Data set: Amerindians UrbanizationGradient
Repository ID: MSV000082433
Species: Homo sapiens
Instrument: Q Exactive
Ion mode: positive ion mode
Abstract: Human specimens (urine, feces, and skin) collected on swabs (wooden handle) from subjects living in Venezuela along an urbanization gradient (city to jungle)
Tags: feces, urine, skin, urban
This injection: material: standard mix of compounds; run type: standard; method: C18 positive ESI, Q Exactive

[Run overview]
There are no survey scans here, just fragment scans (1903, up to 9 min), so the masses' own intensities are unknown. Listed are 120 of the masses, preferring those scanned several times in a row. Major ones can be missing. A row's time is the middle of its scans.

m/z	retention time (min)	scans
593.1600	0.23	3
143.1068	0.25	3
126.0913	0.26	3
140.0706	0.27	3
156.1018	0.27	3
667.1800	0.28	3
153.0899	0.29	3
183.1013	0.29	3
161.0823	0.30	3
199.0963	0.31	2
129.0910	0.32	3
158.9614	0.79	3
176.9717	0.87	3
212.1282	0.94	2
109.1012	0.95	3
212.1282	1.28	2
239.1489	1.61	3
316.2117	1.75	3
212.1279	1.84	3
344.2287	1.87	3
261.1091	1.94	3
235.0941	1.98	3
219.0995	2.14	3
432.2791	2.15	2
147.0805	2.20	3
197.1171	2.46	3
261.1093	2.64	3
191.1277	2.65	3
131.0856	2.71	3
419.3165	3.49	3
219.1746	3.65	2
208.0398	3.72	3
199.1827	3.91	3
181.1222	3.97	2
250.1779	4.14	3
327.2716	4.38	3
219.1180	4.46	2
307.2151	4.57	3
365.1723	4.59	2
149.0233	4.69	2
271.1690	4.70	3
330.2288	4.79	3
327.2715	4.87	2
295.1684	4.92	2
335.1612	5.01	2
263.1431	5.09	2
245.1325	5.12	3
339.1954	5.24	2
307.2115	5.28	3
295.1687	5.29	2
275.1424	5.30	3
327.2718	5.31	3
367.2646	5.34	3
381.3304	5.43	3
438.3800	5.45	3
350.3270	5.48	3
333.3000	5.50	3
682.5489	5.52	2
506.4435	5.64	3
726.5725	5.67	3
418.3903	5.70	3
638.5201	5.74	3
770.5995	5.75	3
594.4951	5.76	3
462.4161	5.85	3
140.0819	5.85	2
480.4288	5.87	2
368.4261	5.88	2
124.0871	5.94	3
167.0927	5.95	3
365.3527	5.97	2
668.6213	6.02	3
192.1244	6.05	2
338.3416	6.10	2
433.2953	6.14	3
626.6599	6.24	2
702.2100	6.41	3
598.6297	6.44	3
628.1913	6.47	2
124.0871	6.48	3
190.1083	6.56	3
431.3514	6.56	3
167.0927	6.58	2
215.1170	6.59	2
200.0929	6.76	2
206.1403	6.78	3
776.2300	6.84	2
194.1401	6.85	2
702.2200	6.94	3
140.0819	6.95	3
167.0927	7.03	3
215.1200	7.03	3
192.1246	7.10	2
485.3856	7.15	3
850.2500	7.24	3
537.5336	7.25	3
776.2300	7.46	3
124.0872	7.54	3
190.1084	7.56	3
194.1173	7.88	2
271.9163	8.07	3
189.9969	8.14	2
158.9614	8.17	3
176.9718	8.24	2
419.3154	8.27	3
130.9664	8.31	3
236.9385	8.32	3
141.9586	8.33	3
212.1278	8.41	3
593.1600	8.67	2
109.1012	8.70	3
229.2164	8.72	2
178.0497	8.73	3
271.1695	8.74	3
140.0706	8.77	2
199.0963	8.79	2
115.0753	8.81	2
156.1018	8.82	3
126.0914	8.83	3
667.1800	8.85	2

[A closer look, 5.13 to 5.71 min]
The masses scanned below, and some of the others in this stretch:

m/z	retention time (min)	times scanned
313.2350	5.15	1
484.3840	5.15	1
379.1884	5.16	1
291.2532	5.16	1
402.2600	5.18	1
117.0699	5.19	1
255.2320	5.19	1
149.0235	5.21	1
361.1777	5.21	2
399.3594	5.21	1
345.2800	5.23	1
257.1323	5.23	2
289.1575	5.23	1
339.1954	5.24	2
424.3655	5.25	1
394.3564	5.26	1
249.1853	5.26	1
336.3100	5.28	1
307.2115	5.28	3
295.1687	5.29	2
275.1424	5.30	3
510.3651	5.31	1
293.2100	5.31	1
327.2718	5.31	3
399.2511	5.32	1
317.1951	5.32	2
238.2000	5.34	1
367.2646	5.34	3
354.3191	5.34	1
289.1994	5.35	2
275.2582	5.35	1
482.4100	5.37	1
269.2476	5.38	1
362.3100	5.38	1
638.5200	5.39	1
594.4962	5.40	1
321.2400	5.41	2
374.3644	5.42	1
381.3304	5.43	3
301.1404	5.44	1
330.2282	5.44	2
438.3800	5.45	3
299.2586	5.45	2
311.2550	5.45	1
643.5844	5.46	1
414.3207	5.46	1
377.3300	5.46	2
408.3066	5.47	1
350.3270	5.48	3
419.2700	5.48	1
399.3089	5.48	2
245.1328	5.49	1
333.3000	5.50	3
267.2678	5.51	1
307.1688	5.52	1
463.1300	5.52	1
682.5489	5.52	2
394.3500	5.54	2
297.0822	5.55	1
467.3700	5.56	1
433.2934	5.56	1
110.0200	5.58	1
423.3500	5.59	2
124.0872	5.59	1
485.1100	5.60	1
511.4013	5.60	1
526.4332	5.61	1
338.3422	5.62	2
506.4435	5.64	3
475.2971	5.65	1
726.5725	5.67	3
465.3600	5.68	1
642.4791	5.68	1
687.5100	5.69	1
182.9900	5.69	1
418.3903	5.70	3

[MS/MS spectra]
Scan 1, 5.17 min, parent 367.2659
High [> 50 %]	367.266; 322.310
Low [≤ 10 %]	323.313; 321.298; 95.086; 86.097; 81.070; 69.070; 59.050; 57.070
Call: By mass alone: 95.086 C7H11+, 69.070 C5H9+.

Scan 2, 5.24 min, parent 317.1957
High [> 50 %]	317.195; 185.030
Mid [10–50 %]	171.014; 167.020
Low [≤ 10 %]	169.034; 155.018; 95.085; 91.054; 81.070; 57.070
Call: By mass alone: 95.085 C7H11+, 91.054 C7H7+, 81.070 C6H9+, 57.070 C4H9+.

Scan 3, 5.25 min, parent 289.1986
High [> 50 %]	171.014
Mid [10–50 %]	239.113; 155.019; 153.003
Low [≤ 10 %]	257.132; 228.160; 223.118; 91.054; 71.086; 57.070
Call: By mass alone: 91.054 C7H7+, 57.070 C4H9+.

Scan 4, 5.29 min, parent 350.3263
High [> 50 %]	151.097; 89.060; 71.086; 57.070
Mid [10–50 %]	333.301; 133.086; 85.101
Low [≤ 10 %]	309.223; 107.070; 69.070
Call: [M+NH4]+ of C19H40O4; a weak lead is 2-[2-(2-tridecoxyethoxy)ethoxy]ethanol, CCCCCCCCCCCCCOCCOCCOCCO or something close to it. Likely class: Organooxygen compounds.

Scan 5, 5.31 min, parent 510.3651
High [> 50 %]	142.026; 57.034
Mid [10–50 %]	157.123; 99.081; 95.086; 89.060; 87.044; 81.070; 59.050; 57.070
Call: By mass alone: 89.060 C4H9O2+, 87.044 C4H7O2+, 81.070 C6H9+, 59.050 C3H7O+, 57.034 C3H5O+.

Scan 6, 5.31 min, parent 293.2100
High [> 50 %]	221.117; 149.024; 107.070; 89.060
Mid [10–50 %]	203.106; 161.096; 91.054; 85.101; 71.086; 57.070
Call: By mass alone: 107.070 C4H11O3+, 91.054 C7H7+, 89.060 C4H9O2+, 71.086 C5H11+, 57.070 C4H9+. Candidate ion formulas, none certain: C18H29O3+, score 0.34.

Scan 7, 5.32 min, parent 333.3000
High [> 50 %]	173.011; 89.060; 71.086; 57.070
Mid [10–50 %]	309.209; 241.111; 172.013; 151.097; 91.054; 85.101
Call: Comes out with scan 4, and together they fit one molecule, C19H40O4, as [M+NH4]+ there and [M+H]+ here. [M+H]+ of C19H40O4; a weak lead is 2-[2-(2-tridecoxyethoxy)ethoxy]ethanol, CCCCCCCCCCCCCOCCOCCOCCO or something close to it. Likely class: Organooxygen compounds.
Possible structures for C19H40O4 [M+H]+ (probability): 2-[2-(2-tridecoxyethoxy)ethoxy]ethanol, CCCCCCCCCCCCCOCCOCCOCCO, p=0.37; other, p=0.63

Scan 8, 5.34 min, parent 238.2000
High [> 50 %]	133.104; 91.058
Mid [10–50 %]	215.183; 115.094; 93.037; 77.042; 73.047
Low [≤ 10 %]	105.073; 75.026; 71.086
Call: Not annotated.

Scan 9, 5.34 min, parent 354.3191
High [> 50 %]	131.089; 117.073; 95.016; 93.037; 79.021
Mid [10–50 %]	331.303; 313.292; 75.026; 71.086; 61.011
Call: By mass alone: 71.086 C5H11+.

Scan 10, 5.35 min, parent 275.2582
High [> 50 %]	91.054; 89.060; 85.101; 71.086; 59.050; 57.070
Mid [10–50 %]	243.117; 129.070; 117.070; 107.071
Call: Peaks explained: 71.086 C5H11+, 57.070 C4H9+. C16H35O3+; most likely C16H34O3 as [M+H]+. No structure assigned.
Possible structures for C16H34O3 [M+H]+ (probability): 2-(2-dodecoxyethoxy)ethanol, CCCCCCCCCCCCOCCOCCO, p=0.10; 3-dodecoxy-2-methoxypropan-1-ol, CCCCCCCCCCCCOCC(CO)OC, p=0.05; other, p=0.85

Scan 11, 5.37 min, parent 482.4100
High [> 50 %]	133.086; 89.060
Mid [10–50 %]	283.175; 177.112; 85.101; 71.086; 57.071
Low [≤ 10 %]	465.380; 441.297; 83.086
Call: By mass alone: 89.060 C4H9O2+, 85.101 C6H13+, 83.086 C6H11+, 71.086 C5H11+, 57.071 C4H9+.

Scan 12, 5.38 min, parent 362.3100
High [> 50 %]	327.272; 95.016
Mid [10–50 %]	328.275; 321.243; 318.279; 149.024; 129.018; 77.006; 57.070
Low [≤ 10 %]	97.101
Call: Precursor loses H2O + NH3 to 327.272. By mass alone: 97.101 C7H13+, 57.070 C4H9+.

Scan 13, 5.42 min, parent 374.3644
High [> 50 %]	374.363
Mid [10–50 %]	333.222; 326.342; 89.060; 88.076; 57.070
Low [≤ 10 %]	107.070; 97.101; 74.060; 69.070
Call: By mass alone: 107.070 C4H11O3+, 89.060 C4H9O2+, 88.076 C4H10NO+, 74.060 C3H8NO+, 57.070 C4H9+.

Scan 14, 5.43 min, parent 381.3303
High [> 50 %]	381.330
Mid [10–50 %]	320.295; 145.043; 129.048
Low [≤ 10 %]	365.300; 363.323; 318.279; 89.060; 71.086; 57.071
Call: By mass alone: 89.060 C4H9O2+, 71.086 C5H11+, 57.071 C4H9+.

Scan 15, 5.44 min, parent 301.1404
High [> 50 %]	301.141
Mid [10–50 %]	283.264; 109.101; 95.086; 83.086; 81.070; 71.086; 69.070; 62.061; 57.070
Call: Tentative composition C16H22NaO4+. A better scan would help confirm this.

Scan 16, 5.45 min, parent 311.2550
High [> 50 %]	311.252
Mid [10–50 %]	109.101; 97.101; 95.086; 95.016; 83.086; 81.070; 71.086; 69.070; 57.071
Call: By mass alone: 95.086 C7H11+, 83.086 C6H11+, 81.070 C6H9+, 69.070 C5H9+, 57.071 C4H9+.

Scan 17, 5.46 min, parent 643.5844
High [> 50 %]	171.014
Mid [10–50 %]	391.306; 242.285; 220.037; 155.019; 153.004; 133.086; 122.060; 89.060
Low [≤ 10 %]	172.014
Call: By mass alone: 122.060 C7H8NO+, 89.060 C4H9O2+.

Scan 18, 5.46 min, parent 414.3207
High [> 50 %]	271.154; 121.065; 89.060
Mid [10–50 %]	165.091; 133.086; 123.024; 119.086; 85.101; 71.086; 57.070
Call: [M+NH4]+ of C23H40O5; a weak lead is nonoxynol 4, CCCCCCCCCc1ccc(OCCOCCOCCOCCO)cc1 or something close to it.

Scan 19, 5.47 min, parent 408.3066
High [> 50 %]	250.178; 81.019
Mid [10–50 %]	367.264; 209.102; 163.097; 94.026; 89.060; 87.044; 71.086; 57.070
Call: By mass alone: 89.060 C4H9O2+, 87.044 C4H7O2+, 71.086 C5H11+, 57.070 C4H9+.

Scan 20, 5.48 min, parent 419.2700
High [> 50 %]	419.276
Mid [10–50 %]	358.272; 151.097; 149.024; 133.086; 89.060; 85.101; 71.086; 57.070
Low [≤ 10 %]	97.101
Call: By mass alone: 97.101 C7H13+, 89.060 C4H9O2+, 85.101 C6H13+, 71.086 C5H11+, 57.070 C4H9+.

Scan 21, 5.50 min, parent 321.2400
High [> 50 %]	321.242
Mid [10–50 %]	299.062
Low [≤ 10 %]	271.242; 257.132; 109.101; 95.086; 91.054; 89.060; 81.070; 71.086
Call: C18H34NaO3+; most likely C18H34O3 as [M+Na]+. No structure assigned. Likely class: Fatty Acyls. This ion alone may not settle the call.

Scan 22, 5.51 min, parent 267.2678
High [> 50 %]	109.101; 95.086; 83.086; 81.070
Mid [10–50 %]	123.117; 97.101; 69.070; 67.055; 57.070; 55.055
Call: A weak lead: FOH 18:2, C18H34O, [M+H]+.

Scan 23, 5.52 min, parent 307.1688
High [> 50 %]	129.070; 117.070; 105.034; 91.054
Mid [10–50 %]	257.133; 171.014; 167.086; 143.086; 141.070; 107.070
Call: Fragment formulas: 129.070 C10H9+, 117.070 C9H9+, 91.054 C7H7+. C21H23O2+; most likely C21H22O2 as [M+H]+. No structure assigned.

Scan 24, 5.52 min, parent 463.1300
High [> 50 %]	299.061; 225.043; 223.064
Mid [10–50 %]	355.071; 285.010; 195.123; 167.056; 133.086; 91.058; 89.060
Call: Likely siloxane background ion.

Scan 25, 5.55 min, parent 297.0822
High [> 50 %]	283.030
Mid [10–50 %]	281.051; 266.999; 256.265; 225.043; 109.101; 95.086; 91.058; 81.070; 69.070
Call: Likely metal adduct ion.

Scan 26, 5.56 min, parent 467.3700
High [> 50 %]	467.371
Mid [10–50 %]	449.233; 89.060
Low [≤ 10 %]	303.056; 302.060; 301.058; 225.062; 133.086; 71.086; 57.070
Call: By mass alone: 89.060 C4H9O2+, 71.086 C5H11+, 57.070 C4H9+.

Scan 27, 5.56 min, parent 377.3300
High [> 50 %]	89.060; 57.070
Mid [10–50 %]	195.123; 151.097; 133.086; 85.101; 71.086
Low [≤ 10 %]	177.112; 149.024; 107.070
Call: By mass alone: 107.070 C4H11O3+, 89.060 C4H9O2+, 85.101 C6H13+, 71.086 C5H11+, 57.070 C4H9+.

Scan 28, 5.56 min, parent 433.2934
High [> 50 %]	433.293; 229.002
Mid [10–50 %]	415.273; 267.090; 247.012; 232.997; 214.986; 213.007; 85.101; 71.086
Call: By mass alone: 85.101 C6H13+, 71.086 C5H11+.

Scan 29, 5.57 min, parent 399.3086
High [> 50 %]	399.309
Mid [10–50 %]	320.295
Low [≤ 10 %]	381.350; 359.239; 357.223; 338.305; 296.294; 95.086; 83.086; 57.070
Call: Tentative composition C21H44NaO5+. This ion alone may not settle the call.

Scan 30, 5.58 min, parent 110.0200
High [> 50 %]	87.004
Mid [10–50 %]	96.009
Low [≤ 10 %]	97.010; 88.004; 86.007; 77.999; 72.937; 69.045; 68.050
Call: Likely inorganic or metal-containing ion. A better scan would help confirm this.

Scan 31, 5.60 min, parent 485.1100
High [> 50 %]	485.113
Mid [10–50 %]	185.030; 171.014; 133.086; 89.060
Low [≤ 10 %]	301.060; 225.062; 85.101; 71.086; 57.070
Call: Tentative composition C23H21F3N2NaO3S+. This ion alone may not settle the call.

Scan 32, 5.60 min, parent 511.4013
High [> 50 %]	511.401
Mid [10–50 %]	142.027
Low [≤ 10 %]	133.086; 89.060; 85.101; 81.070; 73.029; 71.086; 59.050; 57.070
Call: By mass alone: 89.060 C4H9O2+, 73.029 C3H5O2+, 71.086 C5H11+, 59.050 C3H7O+, 57.070 C4H9+.

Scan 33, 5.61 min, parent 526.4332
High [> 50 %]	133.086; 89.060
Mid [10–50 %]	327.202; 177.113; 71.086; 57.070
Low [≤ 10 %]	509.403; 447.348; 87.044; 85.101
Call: [M+NH4]+ of C27H56O8; a weak lead is CCCCCCCCCCCCCOCCOCCOCCOCCOCCOCCOCCO or something close to it. Likely class: Organooxygen compounds.

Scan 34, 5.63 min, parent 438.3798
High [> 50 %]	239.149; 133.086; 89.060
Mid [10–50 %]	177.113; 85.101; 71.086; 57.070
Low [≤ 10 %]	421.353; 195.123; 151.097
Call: C23H52NO6+; most likely C23H48O6 as [M+NH4]+. No structure assigned.
Possible structures for C23H48O6 [M+NH4]+ (probability): 2-[2-[2-[2-(2-tridecoxyethoxy)ethoxy]ethoxy]ethoxy]ethanol, CCCCCCCCCCCCCOCCOCCOCCOCCOCCO, p=0.13; CCCCCCCCCCCC(C)OCCOCCOCCOCCOCCO (in silico), p=0.08; CCCCCCCC(CCCCC)OCCOCCOCCOCCOCCO, p=0.03; other, p=0.76

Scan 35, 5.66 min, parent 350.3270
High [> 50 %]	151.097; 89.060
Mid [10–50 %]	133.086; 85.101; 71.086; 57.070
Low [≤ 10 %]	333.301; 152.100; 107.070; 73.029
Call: [M+NH4]+ of C19H40O4; a weak lead is 2-[2-(2-tridecoxyethoxy)ethoxy]ethanol, CCCCCCCCCCCCCOCCOCCOCCO or something close to it. Likely class: Organooxygen compounds.

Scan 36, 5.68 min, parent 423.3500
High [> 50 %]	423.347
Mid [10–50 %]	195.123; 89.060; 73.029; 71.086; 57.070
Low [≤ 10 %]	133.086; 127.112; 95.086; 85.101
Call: By mass alone: 89.060 C4H9O2+, 85.101 C6H13+, 73.029 C3H5O2+, 71.086 C5H11+, 57.070 C4H9+.

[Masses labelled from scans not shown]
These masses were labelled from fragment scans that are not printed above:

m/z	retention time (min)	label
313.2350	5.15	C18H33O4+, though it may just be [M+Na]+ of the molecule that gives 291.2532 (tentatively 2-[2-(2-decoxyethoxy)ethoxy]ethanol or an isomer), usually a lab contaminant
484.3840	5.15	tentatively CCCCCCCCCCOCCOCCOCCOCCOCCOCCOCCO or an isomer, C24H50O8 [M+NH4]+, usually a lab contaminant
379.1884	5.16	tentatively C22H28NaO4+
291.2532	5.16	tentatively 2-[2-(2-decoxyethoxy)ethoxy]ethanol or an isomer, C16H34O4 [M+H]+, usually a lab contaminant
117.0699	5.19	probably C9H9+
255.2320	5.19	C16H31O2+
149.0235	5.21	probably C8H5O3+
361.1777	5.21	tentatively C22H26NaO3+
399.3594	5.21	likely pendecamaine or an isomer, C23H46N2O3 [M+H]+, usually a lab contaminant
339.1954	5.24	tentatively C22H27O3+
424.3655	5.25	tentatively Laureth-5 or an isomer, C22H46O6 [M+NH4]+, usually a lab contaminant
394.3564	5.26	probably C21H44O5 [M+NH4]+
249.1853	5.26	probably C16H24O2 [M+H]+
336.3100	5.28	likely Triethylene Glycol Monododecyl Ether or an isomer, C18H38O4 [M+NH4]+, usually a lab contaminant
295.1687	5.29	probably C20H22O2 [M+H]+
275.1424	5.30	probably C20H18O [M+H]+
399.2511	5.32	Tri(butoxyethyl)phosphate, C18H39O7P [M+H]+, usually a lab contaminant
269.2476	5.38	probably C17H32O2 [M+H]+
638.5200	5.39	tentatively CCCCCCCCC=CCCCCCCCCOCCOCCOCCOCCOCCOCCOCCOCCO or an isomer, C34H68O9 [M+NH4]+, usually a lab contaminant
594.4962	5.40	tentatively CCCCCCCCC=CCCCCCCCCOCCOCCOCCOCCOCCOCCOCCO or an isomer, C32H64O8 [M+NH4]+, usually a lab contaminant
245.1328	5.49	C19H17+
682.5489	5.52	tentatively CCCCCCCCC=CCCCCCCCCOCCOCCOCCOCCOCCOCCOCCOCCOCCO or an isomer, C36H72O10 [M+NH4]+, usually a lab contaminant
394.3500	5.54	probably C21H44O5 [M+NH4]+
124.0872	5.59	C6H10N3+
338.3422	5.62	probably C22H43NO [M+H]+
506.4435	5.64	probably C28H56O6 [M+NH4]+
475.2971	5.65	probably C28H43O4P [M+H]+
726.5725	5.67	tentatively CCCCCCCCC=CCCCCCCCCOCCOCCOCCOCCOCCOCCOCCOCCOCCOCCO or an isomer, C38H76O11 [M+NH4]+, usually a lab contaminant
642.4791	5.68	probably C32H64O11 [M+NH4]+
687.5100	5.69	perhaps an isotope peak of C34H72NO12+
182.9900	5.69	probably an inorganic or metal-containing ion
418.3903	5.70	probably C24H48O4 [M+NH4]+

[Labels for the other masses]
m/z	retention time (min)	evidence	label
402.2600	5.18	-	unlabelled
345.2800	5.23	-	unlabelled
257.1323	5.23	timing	probably [M+H-H2O]+ of the molecule that gives 275.1424 (C20H18O)
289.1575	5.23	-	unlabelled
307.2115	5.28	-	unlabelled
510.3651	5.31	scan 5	unlabelled
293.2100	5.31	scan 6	unlabelled
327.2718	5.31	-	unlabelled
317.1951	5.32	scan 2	unlabelled
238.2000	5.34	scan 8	unlabelled
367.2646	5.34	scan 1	unlabelled
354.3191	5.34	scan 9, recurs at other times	unlabelled (perhaps background, or a peak's tail)
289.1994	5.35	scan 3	unlabelled
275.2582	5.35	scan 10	probably C16H34O3 [M+H]+
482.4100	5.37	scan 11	unlabelled
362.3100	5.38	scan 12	unlabelled
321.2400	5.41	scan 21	probably C18H34O3 [M+Na]+
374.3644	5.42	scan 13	unlabelled
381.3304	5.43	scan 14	unlabelled
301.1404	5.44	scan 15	tentatively C16H22NaO4+
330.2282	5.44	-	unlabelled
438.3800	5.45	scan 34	probably C23H48O6 [M+NH4]+
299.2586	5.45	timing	probably [M+H]+ of the molecule that gives 321.2400 (C18H34O3)
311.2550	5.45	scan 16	unlabelled
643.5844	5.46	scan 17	unlabelled
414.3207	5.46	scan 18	tentatively nonoxynol 4 or an isomer, C23H40O5 [M+NH4]+, usually a lab contaminant
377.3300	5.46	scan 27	unlabelled
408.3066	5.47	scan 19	unlabelled
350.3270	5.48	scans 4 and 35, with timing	probably [M+NH4]+ of the molecule that gives 333.3000 (tentatively 2-[2-(2-tridecoxyethoxy)ethoxy]ethanol or an isomer), usually a lab contaminant
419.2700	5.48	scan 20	unlabelled
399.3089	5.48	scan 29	tentatively C21H44NaO5+
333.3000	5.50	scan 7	tentatively 2-[2-(2-tridecoxyethoxy)ethoxy]ethanol or an isomer, C19H40O4 [M+H]+, usually a lab contaminant
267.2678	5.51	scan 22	tentatively FOH 18:2, C18H34O [M+H]+
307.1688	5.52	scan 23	probably C21H22O2 [M+H]+
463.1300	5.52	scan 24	probably a siloxane background ion
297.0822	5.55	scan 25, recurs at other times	probably a metal adduct ion (perhaps background, or a peak's tail)
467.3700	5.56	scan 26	unlabelled
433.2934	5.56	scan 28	unlabelled
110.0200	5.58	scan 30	probably an inorganic or metal-containing ion
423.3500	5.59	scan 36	unlabelled
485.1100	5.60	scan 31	tentatively C23H21F3N2NaO3S+
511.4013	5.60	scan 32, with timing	probably [M+Na]+ of the molecule that gives 506.4435 (C28H56O6)
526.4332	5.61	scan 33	tentatively CCCCCCCCCCCCCOCCOCCOCCOCCOCCOCCOCCO or an isomer, C27H56O8 [M+NH4]+, usually a lab contaminant
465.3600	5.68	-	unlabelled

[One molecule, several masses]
- At 5.30 min, 2 masses probably come from one molecule, C20H18O: 275.1424 [M+H]+ and 257.1323 [M+H-H2O]+.
- At 5.41 min, 2 masses probably come from one molecule, C18H34O3: 321.2400 [M+Na]+ and 299.2586 [M+H]+.
- At 5.50 min, 2 masses probably come from one molecule, tentatively 2-[2-(2-tridecoxyethoxy)ethoxy]ethanol or an isomer (C19H40O4), usually a lab contaminant: 333.3000 [M+H]+ and 350.3270 [M+NH4]+.
- At 5.64 min, 2 masses probably come from one molecule, C28H56O6: 506.4435 [M+NH4]+ and 511.4013 [M+Na]+.